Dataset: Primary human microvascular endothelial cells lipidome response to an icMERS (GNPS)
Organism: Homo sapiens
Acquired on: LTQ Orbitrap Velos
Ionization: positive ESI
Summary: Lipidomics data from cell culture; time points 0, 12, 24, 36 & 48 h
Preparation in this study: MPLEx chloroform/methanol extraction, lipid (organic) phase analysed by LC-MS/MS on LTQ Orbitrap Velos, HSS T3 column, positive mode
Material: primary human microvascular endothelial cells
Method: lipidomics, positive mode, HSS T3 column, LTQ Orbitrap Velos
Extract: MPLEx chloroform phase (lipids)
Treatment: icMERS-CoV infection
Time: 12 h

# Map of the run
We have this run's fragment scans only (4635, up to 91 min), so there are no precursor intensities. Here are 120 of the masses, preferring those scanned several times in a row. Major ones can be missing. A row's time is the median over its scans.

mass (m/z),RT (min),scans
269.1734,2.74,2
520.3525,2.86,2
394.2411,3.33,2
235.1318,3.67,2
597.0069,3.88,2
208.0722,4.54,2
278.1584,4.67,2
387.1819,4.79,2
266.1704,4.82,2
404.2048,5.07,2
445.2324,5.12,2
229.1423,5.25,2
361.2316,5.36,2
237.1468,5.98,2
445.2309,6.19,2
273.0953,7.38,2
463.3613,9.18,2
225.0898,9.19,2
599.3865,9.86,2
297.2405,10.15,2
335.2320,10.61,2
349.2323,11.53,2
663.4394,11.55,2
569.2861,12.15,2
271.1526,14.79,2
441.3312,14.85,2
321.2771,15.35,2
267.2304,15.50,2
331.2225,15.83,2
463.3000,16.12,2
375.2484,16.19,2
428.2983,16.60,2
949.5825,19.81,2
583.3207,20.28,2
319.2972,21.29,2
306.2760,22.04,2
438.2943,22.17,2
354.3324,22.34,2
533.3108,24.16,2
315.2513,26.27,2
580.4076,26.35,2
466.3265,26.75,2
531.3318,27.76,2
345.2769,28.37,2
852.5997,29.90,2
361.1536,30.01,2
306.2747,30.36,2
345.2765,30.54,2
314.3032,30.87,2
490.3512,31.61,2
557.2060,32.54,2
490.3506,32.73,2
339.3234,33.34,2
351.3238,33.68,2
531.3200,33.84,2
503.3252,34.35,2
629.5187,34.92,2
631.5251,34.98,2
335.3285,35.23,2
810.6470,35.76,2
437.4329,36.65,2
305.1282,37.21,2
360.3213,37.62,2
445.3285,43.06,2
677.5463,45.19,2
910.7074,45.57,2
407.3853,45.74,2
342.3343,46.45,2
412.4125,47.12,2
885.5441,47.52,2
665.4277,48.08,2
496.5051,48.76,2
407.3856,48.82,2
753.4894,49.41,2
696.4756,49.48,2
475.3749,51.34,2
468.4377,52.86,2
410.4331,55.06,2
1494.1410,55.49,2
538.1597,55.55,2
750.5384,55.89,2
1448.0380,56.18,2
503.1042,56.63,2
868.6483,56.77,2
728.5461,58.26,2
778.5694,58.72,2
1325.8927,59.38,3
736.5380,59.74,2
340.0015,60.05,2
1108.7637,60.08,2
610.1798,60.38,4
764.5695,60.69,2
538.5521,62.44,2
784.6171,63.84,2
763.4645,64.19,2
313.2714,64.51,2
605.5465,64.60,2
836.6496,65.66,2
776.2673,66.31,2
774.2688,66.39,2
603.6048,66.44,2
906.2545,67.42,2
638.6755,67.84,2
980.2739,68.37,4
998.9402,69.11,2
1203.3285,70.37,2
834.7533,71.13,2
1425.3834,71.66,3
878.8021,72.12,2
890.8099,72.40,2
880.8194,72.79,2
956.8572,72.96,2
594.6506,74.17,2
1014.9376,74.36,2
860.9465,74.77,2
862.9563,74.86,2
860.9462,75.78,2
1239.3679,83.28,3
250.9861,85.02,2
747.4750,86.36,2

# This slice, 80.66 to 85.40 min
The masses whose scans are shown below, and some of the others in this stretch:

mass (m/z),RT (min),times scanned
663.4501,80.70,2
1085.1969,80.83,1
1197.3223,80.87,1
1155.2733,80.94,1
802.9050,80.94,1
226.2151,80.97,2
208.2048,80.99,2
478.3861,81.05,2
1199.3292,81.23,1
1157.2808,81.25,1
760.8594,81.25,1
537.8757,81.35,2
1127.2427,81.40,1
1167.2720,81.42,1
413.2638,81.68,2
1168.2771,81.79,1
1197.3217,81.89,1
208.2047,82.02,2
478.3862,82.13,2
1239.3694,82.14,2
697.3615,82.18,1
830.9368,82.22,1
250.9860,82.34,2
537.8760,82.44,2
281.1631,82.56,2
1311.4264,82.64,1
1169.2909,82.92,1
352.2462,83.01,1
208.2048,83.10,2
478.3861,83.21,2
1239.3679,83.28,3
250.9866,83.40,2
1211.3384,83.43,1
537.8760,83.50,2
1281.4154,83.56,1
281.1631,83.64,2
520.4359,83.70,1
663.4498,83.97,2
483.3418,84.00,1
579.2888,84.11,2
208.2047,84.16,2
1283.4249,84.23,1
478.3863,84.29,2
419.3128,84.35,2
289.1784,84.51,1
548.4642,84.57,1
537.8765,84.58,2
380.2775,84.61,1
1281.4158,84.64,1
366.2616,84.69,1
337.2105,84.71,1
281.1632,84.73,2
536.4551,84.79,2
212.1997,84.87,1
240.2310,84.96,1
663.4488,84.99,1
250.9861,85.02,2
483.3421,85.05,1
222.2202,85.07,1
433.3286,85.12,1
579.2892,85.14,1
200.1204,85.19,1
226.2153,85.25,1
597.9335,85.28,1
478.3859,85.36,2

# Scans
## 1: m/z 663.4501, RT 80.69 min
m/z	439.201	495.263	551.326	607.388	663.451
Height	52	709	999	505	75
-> Likely Tris(2,4-di-tert-butylphenyl)phosphate, CC(C)(C)c1ccc(OP(=O)(Oc2ccc(C(C)(C)C)cc2C(C)(C)C)Oc2ccc(C(C)(C)C)cc2C(C)(C)C)c(C(C)(C)C)c1 or a close isomer (C42H63O4P, [M+H]+).
Structure candidates for C42H63O4P [M+H]+, most likely first:
- Tris(2,4-di-tert-butylphenyl)phosphate, CC(C)(C)c1ccc(OP(=O)(Oc2ccc(C(C)(C)C)cc2C(C)(C)C)Oc2ccc(C(C)(C)C)cc2C(C)(C)C)c(C(C)(C)C)c1 0.43
- tris(3,5-ditert-butylphenyl) phosphate, CC(C)(C)c1cc(OP(=O)(Oc2cc(C(C)(C)C)cc(C(C)(C)C)c2)Oc2cc(C(C)(C)C)cc(C(C)(C)C)c2)cc(C(C)(C)C)c1 0.04
- not listed 0.53
Peaks:
- m/z 663.451 C42H64O4P+ precursor
- m/z 607.388 C38H56O4P+ (loss of C4H8)
- m/z 551.326 C34H48O4P+
- m/z 495.263 C30H40O4P+
- m/z 439.201 C26H32O4P+

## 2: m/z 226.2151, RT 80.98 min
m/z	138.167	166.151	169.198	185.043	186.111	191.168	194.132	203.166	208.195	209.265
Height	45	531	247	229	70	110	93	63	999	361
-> Ion formula C14H28NO+; adduct and structure open. This ion alone may not settle the call. Some main peaks are unassigned, so the spectrum may be mixed.

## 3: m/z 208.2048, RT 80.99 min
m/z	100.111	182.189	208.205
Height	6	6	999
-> Ion formula C14H26N+; adduct and structure open.
Peaks:
- m/z 208.205 C14H26N+ precursor
- m/z 182.189 C12H24N+ (loss of C2H2)
- m/z 100.111 C6H14N+

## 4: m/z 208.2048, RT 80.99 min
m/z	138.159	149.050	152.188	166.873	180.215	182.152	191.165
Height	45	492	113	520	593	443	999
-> Ion formula C14H26N+; adduct and structure open.

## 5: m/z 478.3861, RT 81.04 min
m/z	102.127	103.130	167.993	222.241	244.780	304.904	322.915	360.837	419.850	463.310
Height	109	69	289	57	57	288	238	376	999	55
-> Best ion formula, uncertain: C29H52NO4+. This scan alone may not settle the call. Some main peaks are unassigned, so the spectrum may be mixed.

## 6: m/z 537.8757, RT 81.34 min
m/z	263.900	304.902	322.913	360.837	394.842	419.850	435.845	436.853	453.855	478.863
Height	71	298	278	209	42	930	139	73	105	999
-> Likely inorganic or metal-containing ion.

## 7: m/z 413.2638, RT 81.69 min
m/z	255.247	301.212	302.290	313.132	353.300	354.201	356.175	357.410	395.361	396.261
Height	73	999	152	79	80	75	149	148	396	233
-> Ion formula C24H38NaO4+; adduct and structure open.
Peaks:
- m/z 396.261 C24H37NaO3+•
- m/z 301.212 C18H30NaO2+

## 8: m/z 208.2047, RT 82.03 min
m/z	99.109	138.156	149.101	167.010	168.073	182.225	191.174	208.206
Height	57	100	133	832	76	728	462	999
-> Best ion formula, uncertain: C14H26N+. Some main peaks are unassigned, so the spectrum may be mixed.

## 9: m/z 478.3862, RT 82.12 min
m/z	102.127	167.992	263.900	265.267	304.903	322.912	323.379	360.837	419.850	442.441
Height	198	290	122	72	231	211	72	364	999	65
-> Best ion formula, uncertain: C29H52NO4+. This scan alone may not settle the call. Some main peaks are unassigned, so the spectrum may be mixed.

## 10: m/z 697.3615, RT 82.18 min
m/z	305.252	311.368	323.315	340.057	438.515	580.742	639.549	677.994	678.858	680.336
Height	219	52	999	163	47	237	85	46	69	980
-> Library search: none. Ranked ion formulas (unconfirmed): C33H53N4O12+ 0.28. Precursor loses NH3 to 680.336.

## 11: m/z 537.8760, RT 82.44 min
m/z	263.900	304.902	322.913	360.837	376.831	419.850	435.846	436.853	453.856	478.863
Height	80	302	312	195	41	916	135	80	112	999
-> Likely inorganic or metal-containing ion.

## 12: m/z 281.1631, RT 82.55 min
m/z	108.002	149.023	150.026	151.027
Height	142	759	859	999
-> Best ion formula, uncertain: C18H21N2O+. This scan alone may not settle the call.

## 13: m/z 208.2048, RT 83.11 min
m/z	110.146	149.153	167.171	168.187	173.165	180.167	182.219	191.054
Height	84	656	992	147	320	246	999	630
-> Best ion formula, uncertain: C14H26N+. Some main peaks are unassigned, so the spectrum may be mixed.

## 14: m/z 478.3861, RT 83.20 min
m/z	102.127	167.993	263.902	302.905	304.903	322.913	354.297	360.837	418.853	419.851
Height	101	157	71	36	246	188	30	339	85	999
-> Ion formula C29H52NO4+; adduct and structure open. This scan alone may not settle the call. Some main peaks are unassigned, so the spectrum may be mixed.

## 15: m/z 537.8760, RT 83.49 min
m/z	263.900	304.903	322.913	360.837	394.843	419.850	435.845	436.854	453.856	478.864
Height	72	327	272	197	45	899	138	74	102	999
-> Likely inorganic or metal-containing ion.

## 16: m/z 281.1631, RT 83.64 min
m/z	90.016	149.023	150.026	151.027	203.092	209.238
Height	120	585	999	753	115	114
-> Best ion formula, uncertain: C18H21N2O+. This scan alone may not settle the call.

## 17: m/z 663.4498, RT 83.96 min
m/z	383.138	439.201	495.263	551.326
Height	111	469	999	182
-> Level 2: Tris(2,4-di-tert-butylphenyl)phosphate | C42H63O4P | [M+H]+ | CC(C)(C)c1ccc(OP(=O)(Oc2ccc(C(C)(C)C)cc2C(C)(C)C)Oc2ccc(C(C)(C)C)cc2C(C)(C)C)c(C(C)(C)C)c1.
Peaks:
- m/z 551.326 C34H48O4P+
- m/z 495.263 C30H40O4P+
- m/z 439.201 C26H32O4P+
- m/z 383.138 C22H24O4P+

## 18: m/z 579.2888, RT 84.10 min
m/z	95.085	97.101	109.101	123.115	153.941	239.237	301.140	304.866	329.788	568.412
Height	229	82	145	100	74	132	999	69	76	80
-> Best ion formula, uncertain: C32H44NaO8+.
Peaks:
- m/z 301.140 C16H22NaO4+
- m/z 123.115 C9H15+
- m/z 109.101 C8H13+
- m/z 97.101 C7H13+
- m/z 95.085 C7H11+

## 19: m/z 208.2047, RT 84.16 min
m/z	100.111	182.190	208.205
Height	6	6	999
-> Ion formula C14H26N+; adduct and structure open.
Peaks:
- m/z 208.205 C14H26N+ precursor
- m/z 182.190 C12H24N+ (loss of C2H2)
- m/z 100.111 C6H14N+

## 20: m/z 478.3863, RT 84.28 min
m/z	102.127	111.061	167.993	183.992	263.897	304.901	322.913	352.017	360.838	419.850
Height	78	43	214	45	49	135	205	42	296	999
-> Ion formula C29H52NO4+; adduct and structure open. This scan alone may not settle the call. Some main peaks are unassigned, so the spectrum may be mixed.

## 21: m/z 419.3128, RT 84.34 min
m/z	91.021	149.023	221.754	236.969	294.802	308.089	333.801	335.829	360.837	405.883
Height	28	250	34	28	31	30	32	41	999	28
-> Ion C26H43O4+, likely [M+H]+ of C26H42O4; structure open. Some main peaks are unassigned, so the spectrum may be mixed.

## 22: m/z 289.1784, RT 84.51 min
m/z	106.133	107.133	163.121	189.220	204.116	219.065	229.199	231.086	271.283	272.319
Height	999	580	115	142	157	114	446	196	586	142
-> Best ion formula, uncertain: C18H25O3+. This scan alone may not settle the call. Some main peaks are unassigned, so the spectrum may be mixed.

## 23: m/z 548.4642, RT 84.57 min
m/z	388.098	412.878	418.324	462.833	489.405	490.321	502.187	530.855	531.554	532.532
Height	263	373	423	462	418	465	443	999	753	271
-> Ion formula C34H62NO4+; adduct and structure open. This scan alone may not settle the call. Some main peaks are unassigned, so the spectrum may be mixed.

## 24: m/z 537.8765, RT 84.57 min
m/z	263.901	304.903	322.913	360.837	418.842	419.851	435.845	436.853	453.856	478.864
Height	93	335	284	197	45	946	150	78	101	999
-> Likely inorganic or metal-containing ion.

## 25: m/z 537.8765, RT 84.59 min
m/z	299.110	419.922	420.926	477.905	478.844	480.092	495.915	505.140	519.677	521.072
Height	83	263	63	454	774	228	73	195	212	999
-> Likely inorganic or metal-containing ion. This scan alone may not settle the call.

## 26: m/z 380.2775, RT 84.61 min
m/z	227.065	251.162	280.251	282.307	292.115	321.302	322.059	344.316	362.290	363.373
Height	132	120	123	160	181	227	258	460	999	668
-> Best ion formula, uncertain: C22H38NO4+. Some main peaks are unassigned, so the spectrum may be mixed.

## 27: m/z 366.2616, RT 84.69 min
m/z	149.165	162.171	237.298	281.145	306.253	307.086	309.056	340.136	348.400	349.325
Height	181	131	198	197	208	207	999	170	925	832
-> Best ion formula, uncertain: C21H36NO4+. Some main peaks are unassigned, so the spectrum may be mixed.

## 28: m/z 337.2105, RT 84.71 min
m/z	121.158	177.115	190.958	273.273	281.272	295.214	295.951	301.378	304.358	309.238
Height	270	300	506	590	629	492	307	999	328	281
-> Best ion formula, uncertain: C18H29N2O4+. This scan alone may not settle the call. Some main peaks are unassigned, so the spectrum may be mixed.

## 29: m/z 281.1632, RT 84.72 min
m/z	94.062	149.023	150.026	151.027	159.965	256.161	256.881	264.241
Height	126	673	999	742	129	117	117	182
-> Best ion formula, uncertain: C18H21N2O+. This scan alone may not settle the call.

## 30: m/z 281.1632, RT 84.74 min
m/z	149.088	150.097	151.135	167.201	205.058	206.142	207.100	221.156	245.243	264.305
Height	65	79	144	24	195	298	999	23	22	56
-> Best ion formula, uncertain: C18H21N2O+. This scan alone may not settle the call. Some main peaks are unassigned, so the spectrum may be mixed.

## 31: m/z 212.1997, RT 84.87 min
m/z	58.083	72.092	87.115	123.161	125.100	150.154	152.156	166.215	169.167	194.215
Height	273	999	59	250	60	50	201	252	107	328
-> Best ion formula, uncertain: C13H26NO+.

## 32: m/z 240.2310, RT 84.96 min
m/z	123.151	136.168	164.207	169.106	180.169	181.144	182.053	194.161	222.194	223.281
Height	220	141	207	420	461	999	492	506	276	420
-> Best ion formula, uncertain: C15H30NO+. Some main peaks are unassigned, so the spectrum may be mixed.

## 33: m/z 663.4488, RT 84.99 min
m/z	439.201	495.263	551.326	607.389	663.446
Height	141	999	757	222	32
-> Likely Tris(2,4-di-tert-butylphenyl)phosphate, CC(C)(C)c1ccc(OP(=O)(Oc2ccc(C(C)(C)C)cc2C(C)(C)C)Oc2ccc(C(C)(C)C)cc2C(C)(C)C)c(C(C)(C)C)c1 or a close isomer (C42H63O4P, [M+H]+).
Structure candidates for C42H63O4P [M+H]+, most likely first:
- Tris(2,4-di-tert-butylphenyl)phosphate, CC(C)(C)c1ccc(OP(=O)(Oc2ccc(C(C)(C)C)cc2C(C)(C)C)Oc2ccc(C(C)(C)C)cc2C(C)(C)C)c(C(C)(C)C)c1 0.43
- tris(3,5-ditert-butylphenyl) phosphate, CC(C)(C)c1cc(OP(=O)(Oc2cc(C(C)(C)C)cc(C(C)(C)C)c2)Oc2cc(C(C)(C)C)cc(C(C)(C)C)c2)cc(C(C)(C)C)c1 0.04
- not listed 0.53
Peaks:
- m/z 663.446 C42H64O4P+ precursor
- m/z 607.389 C38H56O4P+ (loss of C4H8)
- m/z 551.326 C34H48O4P+
- m/z 495.263 C30H40O4P+
- m/z 439.201 C26H32O4P+

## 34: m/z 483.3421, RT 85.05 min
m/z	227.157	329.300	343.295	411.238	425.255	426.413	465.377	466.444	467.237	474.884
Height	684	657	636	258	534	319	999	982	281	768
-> Best ion formula, uncertain: C29H48NaO4+. This scan alone may not settle the call.

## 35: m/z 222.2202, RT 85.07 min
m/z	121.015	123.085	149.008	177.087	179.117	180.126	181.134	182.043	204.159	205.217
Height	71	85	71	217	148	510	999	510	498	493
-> Best ion formula, uncertain: C15H28N+. This ion alone may not settle the call. Some main peaks are unassigned, so the spectrum may be mixed.

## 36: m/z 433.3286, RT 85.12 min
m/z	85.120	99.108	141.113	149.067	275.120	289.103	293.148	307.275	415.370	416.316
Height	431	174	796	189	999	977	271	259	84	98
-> Best ion formula, uncertain: C27H45O4+. This scan alone may not settle the call. Some main peaks are unassigned, so the spectrum may be mixed.

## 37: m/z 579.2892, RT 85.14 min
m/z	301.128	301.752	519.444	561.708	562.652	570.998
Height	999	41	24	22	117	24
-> Best ion formula, uncertain: C32H44NaO8+. This scan alone may not settle the call.

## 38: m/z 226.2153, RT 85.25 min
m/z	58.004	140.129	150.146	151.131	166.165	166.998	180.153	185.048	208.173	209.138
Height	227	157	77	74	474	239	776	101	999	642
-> Best ion formula, uncertain: C14H28NO+. This ion alone may not settle the call. Some main peaks are unassigned, so the spectrum may be mixed.

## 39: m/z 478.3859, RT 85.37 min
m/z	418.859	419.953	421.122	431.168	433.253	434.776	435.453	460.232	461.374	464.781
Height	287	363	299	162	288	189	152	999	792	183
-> Best ion formula, uncertain: C29H52NO4+. Some main peaks are unassigned, so the spectrum may be mixed.

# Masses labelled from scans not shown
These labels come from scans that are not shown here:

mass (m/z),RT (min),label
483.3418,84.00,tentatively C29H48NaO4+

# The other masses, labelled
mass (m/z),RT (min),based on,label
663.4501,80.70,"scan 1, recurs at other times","likely Tris(2,4-di-tert-butylphenyl)phosphate or an isomer, C42H63O4P [M+H]+, usually a lab contaminant (perhaps background, or a peak's tail)"
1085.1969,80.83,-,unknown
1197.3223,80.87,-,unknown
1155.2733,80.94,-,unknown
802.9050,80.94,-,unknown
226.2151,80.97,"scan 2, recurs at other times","probably C14H28NO+ (the spectrum may be mixed) (perhaps background, or a peak's tail)"
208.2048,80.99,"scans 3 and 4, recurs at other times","C14H26N+ (perhaps background, or a peak's tail)"
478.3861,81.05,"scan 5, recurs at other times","tentatively C29H52NO4+ (the spectrum may be mixed) (perhaps background, or a peak's tail)"
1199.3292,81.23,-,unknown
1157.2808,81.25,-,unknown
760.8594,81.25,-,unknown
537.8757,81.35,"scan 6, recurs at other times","probably an inorganic or metal-containing ion (perhaps background, or a peak's tail)"
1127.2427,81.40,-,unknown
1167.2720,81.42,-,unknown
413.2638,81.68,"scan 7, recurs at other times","C24H38NaO4+ (perhaps background, or a peak's tail)"
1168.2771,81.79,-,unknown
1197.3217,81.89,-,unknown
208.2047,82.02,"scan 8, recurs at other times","tentatively C14H26N+ (the spectrum may be mixed) (perhaps background, or a peak's tail)"
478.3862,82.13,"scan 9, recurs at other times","tentatively C29H52NO4+ (the spectrum may be mixed) (perhaps background, or a peak's tail)"
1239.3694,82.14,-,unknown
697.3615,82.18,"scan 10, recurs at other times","unknown (perhaps background, or a peak's tail)"
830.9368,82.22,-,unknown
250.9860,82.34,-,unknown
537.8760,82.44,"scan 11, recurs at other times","probably an inorganic or metal-containing ion (perhaps background, or a peak's tail)"
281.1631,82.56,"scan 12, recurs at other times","tentatively C18H21N2O+ (perhaps background, or a peak's tail)"
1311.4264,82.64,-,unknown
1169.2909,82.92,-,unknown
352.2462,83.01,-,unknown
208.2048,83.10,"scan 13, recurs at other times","tentatively C14H26N+ (the spectrum may be mixed) (perhaps background, or a peak's tail)"
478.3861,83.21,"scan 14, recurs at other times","probably C29H52NO4+ (the spectrum may be mixed) (perhaps background, or a peak's tail)"
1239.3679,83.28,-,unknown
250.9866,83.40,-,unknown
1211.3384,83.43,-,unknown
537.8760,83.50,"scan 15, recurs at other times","probably an inorganic or metal-containing ion (perhaps background, or a peak's tail)"
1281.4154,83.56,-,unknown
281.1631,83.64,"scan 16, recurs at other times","tentatively C18H21N2O+ (perhaps background, or a peak's tail)"
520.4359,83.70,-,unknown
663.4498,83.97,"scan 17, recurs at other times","putatively Tris(2,4-di-tert-butylphenyl)phosphate, C42H63O4P [M+H]+, usually a lab contaminant (perhaps background, or a peak's tail)"
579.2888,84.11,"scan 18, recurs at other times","tentatively C32H44NaO8+ (perhaps background, or a peak's tail)"
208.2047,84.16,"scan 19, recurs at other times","C14H26N+ (perhaps background, or a peak's tail)"
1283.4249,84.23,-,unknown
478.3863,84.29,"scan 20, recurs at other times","probably C29H52NO4+ (the spectrum may be mixed) (perhaps background, or a peak's tail)"
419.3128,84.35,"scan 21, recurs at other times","probably C26H42O4 [M+H]+ (the spectrum may be mixed) (perhaps background, or a peak's tail)"
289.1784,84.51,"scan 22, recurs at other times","tentatively C18H25O3+ (the spectrum may be mixed) (perhaps background, or a peak's tail)"
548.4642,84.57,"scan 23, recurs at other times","probably C34H62NO4+ (the spectrum may be mixed) (perhaps background, or a peak's tail)"
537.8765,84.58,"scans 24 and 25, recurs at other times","probably an inorganic or metal-containing ion (perhaps background, or a peak's tail)"
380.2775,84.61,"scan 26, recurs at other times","tentatively C22H38NO4+ (the spectrum may be mixed) (perhaps background, or a peak's tail)"
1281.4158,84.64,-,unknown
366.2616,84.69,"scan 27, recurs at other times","tentatively C21H36NO4+ (the spectrum may be mixed) (perhaps background, or a peak's tail)"
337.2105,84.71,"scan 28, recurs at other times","tentatively C18H29N2O4+ (the spectrum may be mixed) (perhaps background, or a peak's tail)"
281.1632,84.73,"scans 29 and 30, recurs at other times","tentatively C18H21N2O+ (perhaps background, or a peak's tail)"
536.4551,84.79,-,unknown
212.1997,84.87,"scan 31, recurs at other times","tentatively C13H26NO+ (perhaps background, or a peak's tail)"
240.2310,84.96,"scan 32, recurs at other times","tentatively C15H30NO+ (the spectrum may be mixed) (perhaps background, or a peak's tail)"
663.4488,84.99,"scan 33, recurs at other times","likely Tris(2,4-di-tert-butylphenyl)phosphate or an isomer, C42H63O4P [M+H]+, usually a lab contaminant (perhaps background, or a peak's tail)"
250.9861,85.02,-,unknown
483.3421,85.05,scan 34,tentatively C29H48NaO4+
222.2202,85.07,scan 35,tentatively C15H28N+ (the spectrum may be mixed)
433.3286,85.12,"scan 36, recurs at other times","tentatively C27H45O4+ (the spectrum may be mixed) (perhaps background, or a peak's tail)"
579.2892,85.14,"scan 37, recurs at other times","tentatively C32H44NaO8+ (perhaps background, or a peak's tail)"
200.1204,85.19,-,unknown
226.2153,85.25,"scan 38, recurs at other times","tentatively C14H28NO+ (the spectrum may be mixed) (perhaps background, or a peak's tail)"
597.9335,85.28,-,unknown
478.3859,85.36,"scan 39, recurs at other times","tentatively C29H52NO4+ (the spectrum may be mixed) (perhaps background, or a peak's tail)"